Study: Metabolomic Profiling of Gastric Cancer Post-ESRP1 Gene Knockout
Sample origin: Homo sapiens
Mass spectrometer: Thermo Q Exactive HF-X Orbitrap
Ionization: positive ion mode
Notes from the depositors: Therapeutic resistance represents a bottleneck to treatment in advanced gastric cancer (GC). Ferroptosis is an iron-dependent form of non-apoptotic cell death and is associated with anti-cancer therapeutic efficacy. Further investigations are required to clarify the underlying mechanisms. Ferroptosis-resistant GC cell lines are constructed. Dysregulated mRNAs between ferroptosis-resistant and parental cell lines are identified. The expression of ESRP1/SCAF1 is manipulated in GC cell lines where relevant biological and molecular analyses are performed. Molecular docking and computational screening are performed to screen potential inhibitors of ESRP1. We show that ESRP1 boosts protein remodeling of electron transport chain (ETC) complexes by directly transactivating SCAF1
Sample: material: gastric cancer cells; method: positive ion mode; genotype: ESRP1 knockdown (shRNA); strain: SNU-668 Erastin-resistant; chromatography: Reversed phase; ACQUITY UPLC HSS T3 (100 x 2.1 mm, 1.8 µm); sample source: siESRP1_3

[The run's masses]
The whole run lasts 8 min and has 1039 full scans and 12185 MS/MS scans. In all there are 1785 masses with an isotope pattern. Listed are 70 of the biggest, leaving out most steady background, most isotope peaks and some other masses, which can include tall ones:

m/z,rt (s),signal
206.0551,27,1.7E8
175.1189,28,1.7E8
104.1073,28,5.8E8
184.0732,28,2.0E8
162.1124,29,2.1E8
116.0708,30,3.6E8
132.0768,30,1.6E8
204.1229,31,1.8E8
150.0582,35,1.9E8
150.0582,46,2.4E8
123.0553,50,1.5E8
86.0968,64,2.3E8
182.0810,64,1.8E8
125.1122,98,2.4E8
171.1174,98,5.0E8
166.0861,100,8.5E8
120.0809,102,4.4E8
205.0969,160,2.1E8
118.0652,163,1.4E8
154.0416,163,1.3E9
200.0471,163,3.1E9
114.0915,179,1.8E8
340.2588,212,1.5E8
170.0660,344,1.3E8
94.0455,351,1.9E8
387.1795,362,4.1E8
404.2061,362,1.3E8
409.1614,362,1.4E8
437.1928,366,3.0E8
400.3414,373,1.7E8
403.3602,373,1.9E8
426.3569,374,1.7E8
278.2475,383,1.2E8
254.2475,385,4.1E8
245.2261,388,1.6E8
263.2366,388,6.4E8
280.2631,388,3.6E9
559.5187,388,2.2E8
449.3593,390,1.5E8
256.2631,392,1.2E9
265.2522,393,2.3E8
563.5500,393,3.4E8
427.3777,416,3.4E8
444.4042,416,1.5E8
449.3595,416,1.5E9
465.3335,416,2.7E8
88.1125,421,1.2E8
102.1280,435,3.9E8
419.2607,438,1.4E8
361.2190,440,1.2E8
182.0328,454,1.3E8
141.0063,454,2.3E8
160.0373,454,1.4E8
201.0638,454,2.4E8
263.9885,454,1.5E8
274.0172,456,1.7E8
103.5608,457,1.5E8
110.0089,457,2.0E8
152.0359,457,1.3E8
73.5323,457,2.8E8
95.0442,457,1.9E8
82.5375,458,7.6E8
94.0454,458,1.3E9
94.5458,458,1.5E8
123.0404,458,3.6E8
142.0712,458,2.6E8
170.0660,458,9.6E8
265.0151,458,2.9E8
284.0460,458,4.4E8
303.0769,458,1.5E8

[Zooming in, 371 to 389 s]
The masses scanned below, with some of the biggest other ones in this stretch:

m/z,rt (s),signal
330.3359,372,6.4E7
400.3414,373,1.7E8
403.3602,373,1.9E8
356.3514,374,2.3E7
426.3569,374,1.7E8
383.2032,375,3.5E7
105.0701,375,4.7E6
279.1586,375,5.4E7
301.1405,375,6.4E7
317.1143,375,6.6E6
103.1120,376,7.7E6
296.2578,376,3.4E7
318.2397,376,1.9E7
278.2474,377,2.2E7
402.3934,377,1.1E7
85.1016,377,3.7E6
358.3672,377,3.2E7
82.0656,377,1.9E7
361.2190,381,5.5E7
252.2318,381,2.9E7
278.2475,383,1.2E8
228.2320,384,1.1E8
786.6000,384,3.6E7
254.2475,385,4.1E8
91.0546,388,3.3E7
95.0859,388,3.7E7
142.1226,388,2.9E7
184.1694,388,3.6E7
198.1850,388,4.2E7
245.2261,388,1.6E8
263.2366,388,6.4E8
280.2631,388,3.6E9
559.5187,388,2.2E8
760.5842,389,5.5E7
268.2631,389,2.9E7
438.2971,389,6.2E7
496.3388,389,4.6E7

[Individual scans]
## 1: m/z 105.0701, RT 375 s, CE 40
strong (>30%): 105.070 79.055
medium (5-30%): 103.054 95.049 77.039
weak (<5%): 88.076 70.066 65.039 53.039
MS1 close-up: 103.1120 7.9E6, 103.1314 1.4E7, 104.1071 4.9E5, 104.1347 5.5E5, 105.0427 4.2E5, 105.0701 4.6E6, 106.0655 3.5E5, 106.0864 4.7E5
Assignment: Neutral losses: C2H4 to 77.039. Low-mass fragments fit 103.054 C8H7+, 79.055 C6H7+, 77.039 C6H5+, 65.039 C5H5+, 53.039 C4H5+.

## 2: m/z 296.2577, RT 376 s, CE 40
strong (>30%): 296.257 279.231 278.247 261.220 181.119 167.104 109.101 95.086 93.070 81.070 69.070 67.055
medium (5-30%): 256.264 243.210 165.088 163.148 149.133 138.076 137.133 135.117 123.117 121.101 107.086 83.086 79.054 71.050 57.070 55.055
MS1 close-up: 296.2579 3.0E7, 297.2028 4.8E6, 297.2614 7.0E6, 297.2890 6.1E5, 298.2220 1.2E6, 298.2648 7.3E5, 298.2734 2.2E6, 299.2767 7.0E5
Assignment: Ion formula C18H34NO2+; adduct and structure open. Estimated probability 0.98.
Assigned peaks:
  296.257 C18H34NO2+ precursor
  243.210 C18H27+ (2 H2O + NH3 lost)
  163.148 C12H19+
  149.133 C11H17+
  137.133 C10H17+
  135.117 C10H15+
  123.117 C9H15+
  121.101 C9H13+
  109.101 C8H13+
  107.086 C8H11+
  95.086 C7H11+
  93.070 C7H9+
  83.086 C6H11+
  81.070 C6H9+
  79.054 C6H7+
  71.050 C4H7O+
  69.070 C5H9+
  67.055 C5H7+
  57.070 C4H9+
  55.055 C4H7+

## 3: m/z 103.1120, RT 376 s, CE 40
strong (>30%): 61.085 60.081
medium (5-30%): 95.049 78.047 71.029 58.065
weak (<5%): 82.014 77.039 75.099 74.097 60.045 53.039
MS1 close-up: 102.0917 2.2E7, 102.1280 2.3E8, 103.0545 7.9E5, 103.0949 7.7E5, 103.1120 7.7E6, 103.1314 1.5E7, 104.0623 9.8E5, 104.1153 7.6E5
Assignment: Ion formula probably C6H15O+. Another ion of the same compound would help confirm this. The spectrum may be mixed.

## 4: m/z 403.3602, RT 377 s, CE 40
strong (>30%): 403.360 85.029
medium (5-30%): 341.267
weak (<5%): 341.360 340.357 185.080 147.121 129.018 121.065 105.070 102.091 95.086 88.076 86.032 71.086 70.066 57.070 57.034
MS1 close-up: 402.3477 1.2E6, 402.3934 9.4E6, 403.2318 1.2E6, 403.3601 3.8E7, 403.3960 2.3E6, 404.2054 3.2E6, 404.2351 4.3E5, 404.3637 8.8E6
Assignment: Candidate ion formulas, none certain: C24H51O2S+, score 0.15. Low-mass fragments fit 85.029 C4H5O2+.

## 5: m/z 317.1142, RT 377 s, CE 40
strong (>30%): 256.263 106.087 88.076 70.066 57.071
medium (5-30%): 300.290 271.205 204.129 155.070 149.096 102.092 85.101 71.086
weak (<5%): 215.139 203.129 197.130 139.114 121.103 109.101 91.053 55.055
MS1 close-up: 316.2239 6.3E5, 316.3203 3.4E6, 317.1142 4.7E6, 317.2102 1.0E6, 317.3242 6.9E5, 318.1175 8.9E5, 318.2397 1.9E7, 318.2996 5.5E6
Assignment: Low-mass fragments fit 149.096 C10H13O+, 106.087 C4H12NO2+, 102.092 C5H12NO+, 88.076 C4H10NO+, 71.086 C5H11+, 70.066 C4H8N+. The spectrum may be mixed.

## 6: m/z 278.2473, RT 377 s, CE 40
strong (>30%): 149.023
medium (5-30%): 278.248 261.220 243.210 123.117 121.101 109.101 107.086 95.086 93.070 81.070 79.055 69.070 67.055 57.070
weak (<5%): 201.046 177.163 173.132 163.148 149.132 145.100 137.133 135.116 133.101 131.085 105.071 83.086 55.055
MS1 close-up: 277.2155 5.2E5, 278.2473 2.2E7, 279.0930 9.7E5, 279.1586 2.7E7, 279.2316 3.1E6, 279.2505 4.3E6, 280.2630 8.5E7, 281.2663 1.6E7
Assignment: Comes out with scan 2, and the two masses fit one molecule, C18H33NO2, as [M+H]+ there and [M+H-H2O]+ here. That would make the ion C18H32NO+.

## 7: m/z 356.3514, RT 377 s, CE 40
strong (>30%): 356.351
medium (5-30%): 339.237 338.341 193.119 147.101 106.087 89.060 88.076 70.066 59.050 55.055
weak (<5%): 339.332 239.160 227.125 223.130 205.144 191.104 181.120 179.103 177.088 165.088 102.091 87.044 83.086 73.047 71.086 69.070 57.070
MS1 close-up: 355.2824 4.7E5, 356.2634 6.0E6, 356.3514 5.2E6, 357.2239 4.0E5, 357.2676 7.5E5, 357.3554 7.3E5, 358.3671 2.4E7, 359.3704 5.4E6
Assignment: Ion formula probably C22H46NO2+. Estimated probability 0.71. The spectrum may be mixed.
Assigned peaks:
  356.351 C22H46NO2+ precursor
  338.341 C22H44NO+ (H2O lost)
  106.087 C4H12NO2+
  102.091 C5H12NO+
  88.076 C4H10NO+
  87.044 C4H7O2+
  83.086 C6H11+
  71.086 C5H11+
  70.066 C4H8N+
  69.070 C5H9+
  59.050 C3H7O+
  57.070 C4H9+
  55.055 C4H7+

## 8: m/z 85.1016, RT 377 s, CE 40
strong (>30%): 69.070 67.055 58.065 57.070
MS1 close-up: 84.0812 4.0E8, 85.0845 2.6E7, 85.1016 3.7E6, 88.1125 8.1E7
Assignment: Ion formula probably C6H13+. Estimated probability 0.54. The spectrum may be mixed.
Assigned peaks:
  69.070 C5H9+ (CH4 lost)
  57.070 C4H9+ (C2H4 lost)

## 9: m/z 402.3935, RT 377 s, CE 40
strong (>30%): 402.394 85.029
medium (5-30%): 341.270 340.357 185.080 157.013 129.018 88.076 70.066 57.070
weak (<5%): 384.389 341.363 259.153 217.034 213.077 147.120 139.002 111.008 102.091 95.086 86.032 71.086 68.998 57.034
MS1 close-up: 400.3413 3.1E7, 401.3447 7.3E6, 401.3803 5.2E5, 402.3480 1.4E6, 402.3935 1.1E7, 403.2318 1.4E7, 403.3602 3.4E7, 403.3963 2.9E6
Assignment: Ion formula probably C24H52NO3+. The call may need more than this one scan. Estimated probability 0.77.
Assigned peaks:
  402.394 C24H52NO3+ precursor
  340.357 C22H46NO+ (C2H6O2 lost)
  88.076 C4H10NO+
  85.029 C4H5O2+
  70.066 C4H8N+
  57.070 C4H9+

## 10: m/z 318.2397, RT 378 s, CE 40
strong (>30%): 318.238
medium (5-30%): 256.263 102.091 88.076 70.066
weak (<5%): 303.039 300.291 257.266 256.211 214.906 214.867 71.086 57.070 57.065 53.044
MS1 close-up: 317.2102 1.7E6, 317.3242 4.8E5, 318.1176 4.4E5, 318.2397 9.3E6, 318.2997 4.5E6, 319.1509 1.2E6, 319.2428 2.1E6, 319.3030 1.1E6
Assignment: Elutes with scan 2, and together they fit one molecule, C18H33NO2, as [M+H]+ there and [M+Na]+ here. Without that clue: Low-mass fragments fit 102.091 C5H12NO+, 88.076 C4H10NO+, 70.066 C4H8N+, 57.070 C4H9+.

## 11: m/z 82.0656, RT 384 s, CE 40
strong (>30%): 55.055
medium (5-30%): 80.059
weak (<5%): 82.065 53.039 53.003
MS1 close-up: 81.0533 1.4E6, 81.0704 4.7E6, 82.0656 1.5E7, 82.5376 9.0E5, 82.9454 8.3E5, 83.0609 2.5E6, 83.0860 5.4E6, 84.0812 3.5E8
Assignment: Ion formula probably C5H8N+. Estimated probability 0.64.
Assigned peaks:
  55.055 C4H7+ (HCN lost)

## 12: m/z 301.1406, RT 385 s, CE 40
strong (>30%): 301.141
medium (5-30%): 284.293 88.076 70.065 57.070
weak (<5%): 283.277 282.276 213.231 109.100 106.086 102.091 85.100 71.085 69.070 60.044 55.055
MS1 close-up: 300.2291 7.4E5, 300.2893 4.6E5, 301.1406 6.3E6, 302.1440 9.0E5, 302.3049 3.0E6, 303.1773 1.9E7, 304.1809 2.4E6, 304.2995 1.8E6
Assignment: Low-mass fragments fit 106.086 C4H12NO2+, 88.076 C4H10NO+, 71.085 C5H11+, 70.065 C4H8N+, 69.070 C5H9+, 60.044 C2H6NO+, 57.070 C4H9+, 55.055 C4H7+.

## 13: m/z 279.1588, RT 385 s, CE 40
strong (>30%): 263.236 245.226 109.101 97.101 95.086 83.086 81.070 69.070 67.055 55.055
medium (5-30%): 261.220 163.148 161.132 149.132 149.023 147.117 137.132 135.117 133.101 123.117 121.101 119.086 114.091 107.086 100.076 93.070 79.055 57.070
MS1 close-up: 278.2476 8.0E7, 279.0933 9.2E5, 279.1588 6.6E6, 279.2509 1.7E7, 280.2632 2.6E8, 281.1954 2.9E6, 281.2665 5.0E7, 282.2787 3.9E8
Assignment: C16H23O4+; most likely C16H22O4 as [M+H]+. No structure assigned. Estimated probability 0.98. Likely class: Benzene and substituted derivatives. The spectrum may be mixed.
Assigned peaks:
  163.148 C12H19+
  161.132 C12H17+
  149.132 C11H17+
  149.023 C8H5O3+
  147.117 C11H15+
  137.132 C10H17+
  135.117 C10H15+
  133.101 C10H13+
  123.117 C9H15+
  121.101 C9H13+
  119.086 C9H11+
  109.101 C8H13+
  107.086 C8H11+
  97.101 C7H13+
  95.086 C7H11+
  93.070 C7H9+
  83.086 C6H11+
  81.070 C6H9+
  79.055 C6H7+
  69.070 C5H9+
  67.055 C5H7+
  57.070 C4H9+
  55.055 C4H7+

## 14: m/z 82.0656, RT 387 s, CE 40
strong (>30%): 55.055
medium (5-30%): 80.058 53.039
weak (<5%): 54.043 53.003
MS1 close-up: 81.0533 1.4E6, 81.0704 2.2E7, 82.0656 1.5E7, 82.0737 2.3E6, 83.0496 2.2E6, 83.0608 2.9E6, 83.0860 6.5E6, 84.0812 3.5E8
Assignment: Ion formula probably C5H8N+. Estimated probability 0.64.
Assigned peaks:
  55.055 C4H7+ (HCN lost)
  53.039 C4H5+ (CH3N lost)

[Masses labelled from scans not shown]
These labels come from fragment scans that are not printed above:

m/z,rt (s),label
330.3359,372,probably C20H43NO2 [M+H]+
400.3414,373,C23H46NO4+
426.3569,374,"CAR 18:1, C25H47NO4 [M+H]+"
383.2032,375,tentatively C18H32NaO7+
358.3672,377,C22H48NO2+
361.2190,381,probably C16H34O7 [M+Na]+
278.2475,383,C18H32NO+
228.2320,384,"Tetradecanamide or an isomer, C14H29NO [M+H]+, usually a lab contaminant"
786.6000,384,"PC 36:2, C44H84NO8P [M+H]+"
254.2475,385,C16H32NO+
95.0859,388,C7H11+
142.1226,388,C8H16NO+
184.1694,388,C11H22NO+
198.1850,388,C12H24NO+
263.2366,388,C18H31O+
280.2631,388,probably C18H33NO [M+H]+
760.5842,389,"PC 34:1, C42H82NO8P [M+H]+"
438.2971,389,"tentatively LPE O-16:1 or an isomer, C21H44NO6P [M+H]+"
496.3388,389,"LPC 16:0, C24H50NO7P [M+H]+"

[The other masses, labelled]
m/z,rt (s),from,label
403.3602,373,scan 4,unknown
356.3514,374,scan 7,tentatively C22H46NO2+ (the spectrum may be mixed)
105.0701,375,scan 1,unknown
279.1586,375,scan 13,probably C16H22O4 [M+H]+ (the spectrum may be mixed)
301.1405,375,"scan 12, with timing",probably [M+Na]+ of the molecule that gives 279.1586 (C16H22O4)
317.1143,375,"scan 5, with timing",probably [M+K]+ of the molecule that gives 279.1586 (C16H22O4)
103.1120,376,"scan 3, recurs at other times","tentatively C6H15O+ (the spectrum may be mixed) (perhaps background, or a peak's tail)"
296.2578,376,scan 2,"C18H34NO2+, which with 318.2397 and 278.2474 fits [M+H]+ of C18H33NO2"
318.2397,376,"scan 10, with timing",probably [M+Na]+ of the molecule that gives 296.2578 (C18H33NO2)
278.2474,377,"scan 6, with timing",probably [M+H-H2O]+ of the molecule that gives 296.2578 (C18H33NO2)
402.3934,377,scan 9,tentatively C24H52NO3+
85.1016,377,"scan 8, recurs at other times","tentatively C6H13+ (the spectrum may be mixed) (perhaps background, or a peak's tail)"
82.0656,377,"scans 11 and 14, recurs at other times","tentatively C5H8N+ (perhaps background, or a peak's tail)"
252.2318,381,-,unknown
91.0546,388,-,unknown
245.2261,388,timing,probably [M+H-H2O]+ of the molecule that gives 263.2366 (C18H30O)
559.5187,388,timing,probably [2M+H]+ of the molecule that gives 280.2631 (C18H33NO)
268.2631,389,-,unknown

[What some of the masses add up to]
- At 375 s, 3 masses probably come from one molecule, C16H22O4: 279.1586 [M+H]+, 301.1405 [M+Na]+ and 317.1143 [M+K]+.
- At 376 s, 3 masses probably come from one molecule, C18H33NO2: 296.2578 [M+H]+, 318.2397 [M+Na]+ and 278.2474 [M+H-H2O]+.
- At 388 s, 2 masses probably come from one molecule, C18H33NO: 280.2631 [M+H]+ and 559.5187 [2M+H]+.
- At 388 s, 2 masses probably come from one molecule, C18H30O: 263.2366 [M+H]+ and 245.2261 [M+H-H2O]+.